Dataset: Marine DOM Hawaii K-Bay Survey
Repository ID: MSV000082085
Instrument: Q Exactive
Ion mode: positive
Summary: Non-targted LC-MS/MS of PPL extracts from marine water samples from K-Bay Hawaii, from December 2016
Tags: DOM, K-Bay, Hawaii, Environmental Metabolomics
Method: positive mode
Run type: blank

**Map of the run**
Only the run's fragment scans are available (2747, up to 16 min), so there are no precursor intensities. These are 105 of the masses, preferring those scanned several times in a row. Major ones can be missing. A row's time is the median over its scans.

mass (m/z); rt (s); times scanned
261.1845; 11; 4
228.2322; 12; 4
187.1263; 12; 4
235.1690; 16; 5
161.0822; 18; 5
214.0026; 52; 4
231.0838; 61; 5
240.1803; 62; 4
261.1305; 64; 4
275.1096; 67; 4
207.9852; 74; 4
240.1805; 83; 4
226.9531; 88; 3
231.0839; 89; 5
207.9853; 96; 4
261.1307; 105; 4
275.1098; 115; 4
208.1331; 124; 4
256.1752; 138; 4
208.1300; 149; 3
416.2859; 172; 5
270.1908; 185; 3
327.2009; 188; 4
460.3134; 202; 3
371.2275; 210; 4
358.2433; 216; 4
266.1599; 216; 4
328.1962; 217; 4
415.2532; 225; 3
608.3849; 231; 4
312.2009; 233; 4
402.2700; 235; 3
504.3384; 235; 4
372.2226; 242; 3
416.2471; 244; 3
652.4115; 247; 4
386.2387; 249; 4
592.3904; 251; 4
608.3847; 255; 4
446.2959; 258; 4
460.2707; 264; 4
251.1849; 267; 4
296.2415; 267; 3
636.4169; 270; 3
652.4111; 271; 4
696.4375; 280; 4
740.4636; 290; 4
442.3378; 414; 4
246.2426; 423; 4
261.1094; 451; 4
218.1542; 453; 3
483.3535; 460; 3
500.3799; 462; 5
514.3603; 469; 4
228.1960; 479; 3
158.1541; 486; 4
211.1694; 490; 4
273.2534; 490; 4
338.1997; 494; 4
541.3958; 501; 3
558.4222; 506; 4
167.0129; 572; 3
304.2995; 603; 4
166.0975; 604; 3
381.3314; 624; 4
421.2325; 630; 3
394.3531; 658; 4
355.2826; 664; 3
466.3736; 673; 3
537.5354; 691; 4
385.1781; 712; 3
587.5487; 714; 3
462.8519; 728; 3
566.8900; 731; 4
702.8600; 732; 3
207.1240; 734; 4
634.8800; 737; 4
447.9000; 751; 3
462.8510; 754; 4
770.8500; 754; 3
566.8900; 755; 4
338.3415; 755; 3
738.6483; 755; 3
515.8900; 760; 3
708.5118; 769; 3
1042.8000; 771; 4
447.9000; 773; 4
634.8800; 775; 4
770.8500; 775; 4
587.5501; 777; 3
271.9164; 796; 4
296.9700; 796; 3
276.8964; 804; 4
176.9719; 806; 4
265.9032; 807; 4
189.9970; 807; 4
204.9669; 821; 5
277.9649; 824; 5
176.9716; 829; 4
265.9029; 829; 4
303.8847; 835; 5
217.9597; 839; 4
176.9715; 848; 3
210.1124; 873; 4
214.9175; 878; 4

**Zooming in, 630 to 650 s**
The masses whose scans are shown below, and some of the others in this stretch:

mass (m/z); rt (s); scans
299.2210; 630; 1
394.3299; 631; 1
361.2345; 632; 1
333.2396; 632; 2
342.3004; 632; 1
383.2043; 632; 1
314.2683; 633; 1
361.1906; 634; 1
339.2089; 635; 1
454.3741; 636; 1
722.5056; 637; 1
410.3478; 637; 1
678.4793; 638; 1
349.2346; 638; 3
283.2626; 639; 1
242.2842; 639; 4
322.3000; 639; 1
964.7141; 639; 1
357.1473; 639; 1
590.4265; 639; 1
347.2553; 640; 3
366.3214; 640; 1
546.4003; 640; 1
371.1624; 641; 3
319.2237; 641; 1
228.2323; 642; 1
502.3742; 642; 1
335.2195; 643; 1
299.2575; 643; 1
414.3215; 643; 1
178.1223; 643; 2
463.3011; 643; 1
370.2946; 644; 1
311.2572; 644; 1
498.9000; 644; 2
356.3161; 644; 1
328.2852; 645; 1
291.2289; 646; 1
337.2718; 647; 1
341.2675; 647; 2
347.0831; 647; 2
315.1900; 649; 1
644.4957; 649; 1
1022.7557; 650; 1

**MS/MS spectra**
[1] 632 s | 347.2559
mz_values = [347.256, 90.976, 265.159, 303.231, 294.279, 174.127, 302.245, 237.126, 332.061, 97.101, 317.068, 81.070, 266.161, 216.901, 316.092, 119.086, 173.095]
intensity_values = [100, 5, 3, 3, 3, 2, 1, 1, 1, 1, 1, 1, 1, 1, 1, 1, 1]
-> By mass alone: 119.086 C9H11+, 97.101 C7H13+, 81.070 C6H9+. No confident formula. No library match.

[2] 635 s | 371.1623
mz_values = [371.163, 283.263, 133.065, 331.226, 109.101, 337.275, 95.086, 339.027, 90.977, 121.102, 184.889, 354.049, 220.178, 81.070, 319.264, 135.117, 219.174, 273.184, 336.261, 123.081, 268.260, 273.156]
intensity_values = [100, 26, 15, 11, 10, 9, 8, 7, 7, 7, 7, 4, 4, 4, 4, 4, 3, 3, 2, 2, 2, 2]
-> By mass alone: 135.117 C10H15+, 123.081 C8H11O+, 121.102 C9H13+, 109.101 C8H13+, 95.086 C7H11+, 81.070 C6H9+. No confident formula. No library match.

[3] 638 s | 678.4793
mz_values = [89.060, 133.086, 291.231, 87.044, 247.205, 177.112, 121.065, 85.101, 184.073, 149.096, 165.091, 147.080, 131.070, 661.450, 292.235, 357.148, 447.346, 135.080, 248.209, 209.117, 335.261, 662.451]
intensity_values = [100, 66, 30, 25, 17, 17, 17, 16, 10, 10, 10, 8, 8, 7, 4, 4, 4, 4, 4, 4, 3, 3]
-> Tentatively CCCCCCCCCc1ccc(OCCOCCOCCOCCOCCOCCOCCOCCOCCOCCO)cc1 or a related isomer (C35H64O11, [M+NH4]+). Estimated probability 0.52. Class: Phenol ethers.
Fragment ions: 85.101 C6H13+ | 87.044 C4H7O2+ | 89.060 C4H9O2+ | 121.065 C8H9O+ | 131.070 C6H11O3+ | 133.086 C6H13O3+ | 135.080 C9H11O+ | 147.080 C10H11O+ | 149.096 C10H13O+ | 165.091 C10H13O2+ | 177.112 C8H17O4+ | 247.205 C17H27O+ | 291.231 C19H31O2+ | 661.450 C35H65O11+
Possible structures for C35H64O11 [M+NH4]+ (probability): CCCCCCCCCc1ccc(OCCOCCOCCOCCOCCOCCOCCOCCOCCOCCO)cc1: 0.18 | CCCCCCC(C)(C)c1ccc(OCCOCCOCCOCCOCCOCCOCCOCCOCCOCCO)cc1: 0.14 | CC(C)CC(C)CC(C)c1ccc(OCCOCCOCCOCCOCCOCCOCCOCCOCCOCCO)cc1: 0.06 | not listed: 0.62

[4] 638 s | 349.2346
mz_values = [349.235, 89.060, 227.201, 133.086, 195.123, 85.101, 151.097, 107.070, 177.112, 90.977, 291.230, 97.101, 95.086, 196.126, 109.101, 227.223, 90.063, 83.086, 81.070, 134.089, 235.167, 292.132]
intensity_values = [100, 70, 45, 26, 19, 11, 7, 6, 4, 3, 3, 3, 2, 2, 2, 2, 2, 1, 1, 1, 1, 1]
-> By mass alone: 133.086 C6H13O3+, 107.070 C4H11O3+, 89.060 C4H9O2+, 85.101 C6H13+. No confident formula. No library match.

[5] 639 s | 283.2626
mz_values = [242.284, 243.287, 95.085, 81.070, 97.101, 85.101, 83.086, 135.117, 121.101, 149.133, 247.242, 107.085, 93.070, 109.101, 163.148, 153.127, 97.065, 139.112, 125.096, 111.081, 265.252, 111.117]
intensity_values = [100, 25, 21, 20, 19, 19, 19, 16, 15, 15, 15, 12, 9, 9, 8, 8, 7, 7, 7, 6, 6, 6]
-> The ion is C18H35O2+. Estimated probability 1.00.
Fragment ions: 81.070 C6H9+ | 83.086 C6H11+ | 85.101 C6H13+ | 93.070 C7H9+ | 95.085 C7H11+ | 97.065 C6H9O+ | 97.101 C7H13+ | 107.085 C8H11+ | 109.101 C8H13+ | 111.081 C7H11O+ | 111.117 C8H15+ | 121.101 C9H13+ | 125.096 C8H13O+ | 135.117 C10H15+ | 139.112 C9H15O+ | 149.133 C11H17+ | 153.127 C10H17O+ | 247.242 C18H31+ | 265.252 C18H33O+

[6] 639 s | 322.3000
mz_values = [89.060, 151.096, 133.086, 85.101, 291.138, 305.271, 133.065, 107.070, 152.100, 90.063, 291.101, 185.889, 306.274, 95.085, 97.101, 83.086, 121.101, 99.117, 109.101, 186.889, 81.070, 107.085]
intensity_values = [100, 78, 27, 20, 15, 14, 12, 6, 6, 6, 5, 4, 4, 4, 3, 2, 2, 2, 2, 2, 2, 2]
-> By mass alone: 107.070 C4H11O3+, 89.060 C4H9O2+, 85.101 C6H13+. No confident formula. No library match.

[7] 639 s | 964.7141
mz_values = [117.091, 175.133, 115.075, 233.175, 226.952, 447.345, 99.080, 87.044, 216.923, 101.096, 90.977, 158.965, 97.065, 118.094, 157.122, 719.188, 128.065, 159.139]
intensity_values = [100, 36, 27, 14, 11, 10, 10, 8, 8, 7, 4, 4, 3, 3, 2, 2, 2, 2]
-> [M+NH4]+ of C48H98O17, probably CC(O)COC(C)COC(C)COC(C)COC(C)COC(C)COC(C)COC(C)COC(C)COC(C)COC(C)COC(C)COC(C)COC(C)COC(C)COC(C)CO. Estimated probability 0.74. Class: Organooxygen compounds.
Fragment ions: 87.044 C4H7O2+ | 99.080 C6H11O+ | 101.096 C6H13O+ | 115.075 C6H11O2+ | 117.091 C6H13O2+ | 175.133 C9H19O3+ | 233.175 C12H25O4+
Possible structures for C48H98O17 [M+NH4]+ (probability): CC(O)COC(C)COC(C)COC(C)COC(C)COC(C)COC(C)COC(C)COC(C)COC(C)COC(C)COC(C)COC(C)COC(C)COC(C)COC(C)CO: 0.74 | not listed: 0.26

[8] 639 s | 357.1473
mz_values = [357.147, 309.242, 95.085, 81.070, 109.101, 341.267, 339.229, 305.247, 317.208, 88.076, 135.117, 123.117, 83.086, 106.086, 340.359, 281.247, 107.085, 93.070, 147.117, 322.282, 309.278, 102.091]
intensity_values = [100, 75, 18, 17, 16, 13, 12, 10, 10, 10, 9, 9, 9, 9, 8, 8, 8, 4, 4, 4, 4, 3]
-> By mass alone: 147.117 C11H15+, 135.117 C10H15+, 123.117 C9H15+, 109.101 C8H13+, 107.085 C8H11+, 106.086 C4H12NO2+, 95.085 C7H11+, 93.070 C7H9+, 88.076 C4H10NO+, 83.086 C6H11+, 81.070 C6H9+. No confident formula. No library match.

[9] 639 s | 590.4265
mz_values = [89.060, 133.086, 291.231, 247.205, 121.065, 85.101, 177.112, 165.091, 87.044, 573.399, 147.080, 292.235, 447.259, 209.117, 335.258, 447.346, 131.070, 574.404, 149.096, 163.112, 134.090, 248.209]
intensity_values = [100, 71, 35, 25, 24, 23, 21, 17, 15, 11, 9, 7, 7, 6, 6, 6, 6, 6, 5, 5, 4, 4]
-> Tentatively CCCCCCCCCc1ccc(OCCOCCOCCOCCOCCOCCOCCOCCO)cc1 or a related isomer (C31H56O9, [M+NH4]+). Estimated probability 0.52.
Fragment ions: 85.101 C6H13+ | 87.044 C4H7O2+ | 121.065 C8H9O+ | 131.070 C6H11O3+ | 147.080 C10H11O+ | 149.096 C10H13O+ | 163.112 C11H15O+ | 165.091 C10H13O2+ | 209.117 C12H17O3+ | 247.205 C17H27O+ | 291.231 C19H31O2+ | 447.259 C22H39O9+ | 447.346 C28H47O4+ | 573.399 C31H57O9+
Possible structures for C31H56O9 [M+NH4]+ (probability): CCCCCCCCCc1ccc(OCCOCCOCCOCCOCCOCCOCCOCCO)cc1: 0.30 | CCCCCCC(C)(C)c1ccc(OCCOCCOCCOCCOCCOCCOCCOCCO)cc1: 0.20 | not listed: 0.50

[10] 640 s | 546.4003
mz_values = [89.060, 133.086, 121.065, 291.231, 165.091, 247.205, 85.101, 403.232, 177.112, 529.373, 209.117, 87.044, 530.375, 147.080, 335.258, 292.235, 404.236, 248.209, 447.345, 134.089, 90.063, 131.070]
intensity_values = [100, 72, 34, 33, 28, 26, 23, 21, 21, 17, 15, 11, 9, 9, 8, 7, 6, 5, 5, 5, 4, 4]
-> Tentatively CCCCCCCCCc1ccc(OCCOCCOCCOCCOCCOCCOCCO)cc1 or a related isomer (C29H52O8, [M+NH4]+). Estimated probability 0.52.
Fragment ions: 85.101 C6H13+ | 87.044 C4H7O2+ | 121.065 C8H9O+ | 131.070 C6H11O3+ | 147.080 C10H11O+ | 165.091 C10H13O2+ | 209.117 C12H17O3+ | 247.205 C17H27O+ | 291.231 C19H31O2+ | 403.232 C20H35O8+ | 529.373 C29H53O8+
Possible structures for C29H52O8 [M+NH4]+ (probability): CCCCCCCCCc1ccc(OCCOCCOCCOCCOCCOCCOCCO)cc1: 0.22 | CCCCCCC(C)(C)c1ccc(OCCOCCOCCOCCOCCOCCOCCO)cc1: 0.18 | not listed: 0.60

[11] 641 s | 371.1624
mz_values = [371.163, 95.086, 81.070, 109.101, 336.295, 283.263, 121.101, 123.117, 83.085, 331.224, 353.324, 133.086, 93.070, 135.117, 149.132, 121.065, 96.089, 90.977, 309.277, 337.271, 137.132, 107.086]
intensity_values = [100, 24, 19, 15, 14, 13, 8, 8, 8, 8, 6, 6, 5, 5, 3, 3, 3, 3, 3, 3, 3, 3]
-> By mass alone: 149.132 C11H17+, 137.132 C10H17+, 135.117 C10H15+, 123.117 C9H15+, 121.101 C9H13+, 121.065 C8H9O+, 109.101 C8H13+, 107.086 C8H11+, 95.086 C7H11+, 93.070 C7H9+, 83.085 C6H11+, 81.070 C6H9+. No confident formula. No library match.

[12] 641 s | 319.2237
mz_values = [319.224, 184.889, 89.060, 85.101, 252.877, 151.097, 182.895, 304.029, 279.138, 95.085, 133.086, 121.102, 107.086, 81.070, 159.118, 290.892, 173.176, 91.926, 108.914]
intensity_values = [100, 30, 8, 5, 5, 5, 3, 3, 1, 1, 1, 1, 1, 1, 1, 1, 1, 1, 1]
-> Ion formula probably C18H32NaO3+. This ion alone may not settle the call.

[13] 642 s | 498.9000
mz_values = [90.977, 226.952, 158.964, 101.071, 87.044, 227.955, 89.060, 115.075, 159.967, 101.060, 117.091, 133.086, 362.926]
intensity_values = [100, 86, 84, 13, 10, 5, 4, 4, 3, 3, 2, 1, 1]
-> Likely salt cluster ion. Estimated probability 0.96.

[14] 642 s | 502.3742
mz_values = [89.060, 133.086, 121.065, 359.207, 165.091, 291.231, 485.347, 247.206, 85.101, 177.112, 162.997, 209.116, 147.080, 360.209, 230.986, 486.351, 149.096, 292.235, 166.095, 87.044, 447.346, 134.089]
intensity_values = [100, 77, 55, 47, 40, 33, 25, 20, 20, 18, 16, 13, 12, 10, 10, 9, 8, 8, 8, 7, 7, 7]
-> Likely formula C27H48O7 ([M+NH4]+, ion C27H52NO7+). Estimated probability 0.98.
Fragment ions: 85.101 C6H13+ | 87.044 C4H7O2+ | 121.065 C8H9O+ | 147.080 C10H11O+ | 149.096 C10H13O+ | 165.091 C10H13O2+ | 247.206 C17H27O+ | 359.207 C18H31O7+ | 485.347 C27H49O7+
Possible structures for C27H48O7 [M+NH4]+ (probability): CCCCCCC(C)(C)c1ccc(OCCOCCOCCOCCOCCOCCO)cc1: 0.21 | CCCCCCCCCc1ccc(OCCOCCOCCOCCOCCOCCO)cc1: 0.14 | not listed: 0.65

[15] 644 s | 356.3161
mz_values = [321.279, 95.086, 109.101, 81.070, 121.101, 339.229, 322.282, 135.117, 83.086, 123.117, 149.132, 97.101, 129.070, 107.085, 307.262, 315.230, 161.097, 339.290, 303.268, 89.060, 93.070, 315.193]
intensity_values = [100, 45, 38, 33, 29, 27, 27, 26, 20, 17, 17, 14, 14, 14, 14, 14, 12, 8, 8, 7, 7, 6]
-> Likely formula C21H38O3 ([M+NH4]+, ion C21H42NO3+). Estimated probability 0.84.
Fragment ions: 81.070 C6H9+ | 83.086 C6H11+ | 93.070 C7H9+ | 95.086 C7H11+ | 97.101 C7H13+ | 107.085 C8H11+ | 109.101 C8H13+ | 121.101 C9H13+ | 123.117 C9H15+ | 129.070 C10H9+ | 135.117 C10H15+ | 149.132 C11H17+ | 303.268 C21H35O+ | 307.262 C20H35O2+ | 321.279 C21H37O2+ | 339.290 C21H39O3+

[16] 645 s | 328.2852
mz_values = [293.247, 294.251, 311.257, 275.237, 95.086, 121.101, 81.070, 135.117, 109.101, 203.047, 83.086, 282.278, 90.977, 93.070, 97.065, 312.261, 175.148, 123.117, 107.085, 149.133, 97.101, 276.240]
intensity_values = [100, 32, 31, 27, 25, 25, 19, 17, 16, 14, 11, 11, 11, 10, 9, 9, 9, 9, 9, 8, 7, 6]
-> A weak lead: FA 19:2;O, C19H34O3, [M+NH4]+. Estimated probability 0.50.
Fragment ions: 81.070 C6H9+ | 83.086 C6H11+ | 93.070 C7H9+ | 95.086 C7H11+ | 97.065 C6H9O+ | 97.101 C7H13+ | 107.085 C8H11+ | 109.101 C8H13+ | 121.101 C9H13+ | 123.117 C9H15+ | 135.117 C10H15+ | 149.133 C11H17+ | 175.148 C13H19+ | 275.237 C19H31O+ | 282.278 C18H36NO+ | 293.247 C19H33O2+ | 311.257 C19H35O3+

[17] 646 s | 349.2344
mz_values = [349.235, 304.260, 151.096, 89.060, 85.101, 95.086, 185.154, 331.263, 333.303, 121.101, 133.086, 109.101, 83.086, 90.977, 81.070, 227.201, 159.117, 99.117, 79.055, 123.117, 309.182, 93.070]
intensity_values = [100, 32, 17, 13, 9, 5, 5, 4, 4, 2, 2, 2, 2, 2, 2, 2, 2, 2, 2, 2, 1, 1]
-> Ion formula probably C19H34NaO4+. This ion alone may not settle the call. Estimated probability 0.59.
Fragment ions: 79.055 C6H7+ | 81.070 C6H9+ | 83.086 C6H11+ | 85.101 C6H13+ | 93.070 C7H9+ | 95.086 C7H11+ | 99.117 C7H15+ | 109.101 C8H13+ | 121.101 C9H13+ | 123.117 C9H15+ | 151.096 C6H15O4+ | 159.117 C12H15+ | 185.154 C11H21O2+ | 227.201 C14H27O2+ | 349.235 C19H34NaO4+ (precursor)

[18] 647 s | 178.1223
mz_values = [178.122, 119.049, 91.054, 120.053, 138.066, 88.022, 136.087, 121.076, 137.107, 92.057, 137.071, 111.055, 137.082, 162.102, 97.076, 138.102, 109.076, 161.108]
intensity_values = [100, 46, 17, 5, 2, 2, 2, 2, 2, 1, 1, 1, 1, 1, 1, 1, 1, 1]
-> The ion is C11H16NO+. Estimated probability 0.96.
Fragment ions: 91.054 C7H7+ | 119.049 C8H7O+ | 178.122 C11H16NO+ (precursor)

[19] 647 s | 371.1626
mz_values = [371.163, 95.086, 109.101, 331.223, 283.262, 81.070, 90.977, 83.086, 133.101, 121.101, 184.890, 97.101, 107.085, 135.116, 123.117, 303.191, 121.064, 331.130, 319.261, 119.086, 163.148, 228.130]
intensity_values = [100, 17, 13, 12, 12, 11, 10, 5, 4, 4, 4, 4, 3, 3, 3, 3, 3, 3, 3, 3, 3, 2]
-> Likely metal adduct ion. This scan alone may not settle the call. Estimated probability 0.84.

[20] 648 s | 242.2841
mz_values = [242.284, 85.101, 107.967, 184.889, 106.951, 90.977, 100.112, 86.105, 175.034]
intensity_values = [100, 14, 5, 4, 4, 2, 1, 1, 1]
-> The ion is C16H36N+. Estimated probability 0.99.
Fragment ions: 85.101 C6H13+ | 100.112 C6H14N+ | 242.284 C16H36N+ (precursor)

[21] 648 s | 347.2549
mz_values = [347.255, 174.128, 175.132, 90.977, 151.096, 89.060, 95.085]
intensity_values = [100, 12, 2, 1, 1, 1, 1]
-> By mass alone: 89.060 C4H9O2+. No confident formula. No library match.

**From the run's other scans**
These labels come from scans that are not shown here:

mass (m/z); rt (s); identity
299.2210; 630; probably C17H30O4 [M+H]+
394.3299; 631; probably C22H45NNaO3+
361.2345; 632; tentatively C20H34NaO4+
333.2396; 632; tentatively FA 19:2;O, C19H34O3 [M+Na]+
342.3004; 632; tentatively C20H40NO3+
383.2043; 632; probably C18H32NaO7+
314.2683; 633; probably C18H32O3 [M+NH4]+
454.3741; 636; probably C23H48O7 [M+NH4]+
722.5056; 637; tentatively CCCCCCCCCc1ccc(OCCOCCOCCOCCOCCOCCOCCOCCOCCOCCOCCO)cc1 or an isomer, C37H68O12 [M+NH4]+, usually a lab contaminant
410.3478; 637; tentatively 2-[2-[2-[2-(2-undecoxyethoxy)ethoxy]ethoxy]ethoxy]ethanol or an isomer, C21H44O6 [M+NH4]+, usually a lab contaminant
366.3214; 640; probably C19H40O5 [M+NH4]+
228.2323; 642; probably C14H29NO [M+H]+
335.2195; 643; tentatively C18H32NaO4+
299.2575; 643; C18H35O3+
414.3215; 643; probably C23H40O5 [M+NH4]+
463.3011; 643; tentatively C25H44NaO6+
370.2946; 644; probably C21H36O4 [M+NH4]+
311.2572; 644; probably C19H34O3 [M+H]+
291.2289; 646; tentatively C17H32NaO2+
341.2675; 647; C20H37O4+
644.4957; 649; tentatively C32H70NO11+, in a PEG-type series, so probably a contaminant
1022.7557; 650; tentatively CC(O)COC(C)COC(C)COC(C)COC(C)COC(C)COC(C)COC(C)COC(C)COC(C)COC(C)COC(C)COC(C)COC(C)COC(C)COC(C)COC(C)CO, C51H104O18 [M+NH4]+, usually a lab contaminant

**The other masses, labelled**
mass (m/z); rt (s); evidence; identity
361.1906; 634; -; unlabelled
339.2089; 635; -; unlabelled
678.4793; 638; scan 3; tentatively CCCCCCCCCc1ccc(OCCOCCOCCOCCOCCOCCOCCOCCOCCOCCO)cc1 or an isomer, C35H64O11 [M+NH4]+, usually a lab contaminant
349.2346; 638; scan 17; tentatively C19H34NaO4+
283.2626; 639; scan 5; C18H35O2+
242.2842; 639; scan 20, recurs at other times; C16H36N+ (perhaps background, or a peak's tail)
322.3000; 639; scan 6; unlabelled
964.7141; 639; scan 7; likely CC(O)COC(C)COC(C)COC(C)COC(C)COC(C)COC(C)COC(C)COC(C)COC(C)COC(C)COC(C)COC(C)COC(C)COC(C)COC(C)CO, C48H98O17 [M+NH4]+, usually a lab contaminant
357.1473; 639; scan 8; unlabelled
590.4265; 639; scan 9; tentatively CCCCCCCCCc1ccc(OCCOCCOCCOCCOCCOCCOCCOCCO)cc1 or an isomer, C31H56O9 [M+NH4]+, usually a lab contaminant
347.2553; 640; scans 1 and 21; unlabelled
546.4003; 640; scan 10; tentatively CCCCCCCCCc1ccc(OCCOCCOCCOCCOCCOCCOCCO)cc1 or an isomer, C29H52O8 [M+NH4]+, usually a lab contaminant
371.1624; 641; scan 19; probably a metal adduct ion
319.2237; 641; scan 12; tentatively C18H32NaO3+
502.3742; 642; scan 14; probably C27H48O7 [M+NH4]+
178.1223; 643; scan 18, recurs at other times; C11H16NO+ (perhaps background, or a peak's tail)
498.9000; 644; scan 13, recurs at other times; probably a salt cluster ion (perhaps background, or a peak's tail)
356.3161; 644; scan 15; probably C21H38O3 [M+NH4]+
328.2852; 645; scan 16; tentatively FA 19:2;O, C19H34O3 [M+NH4]+
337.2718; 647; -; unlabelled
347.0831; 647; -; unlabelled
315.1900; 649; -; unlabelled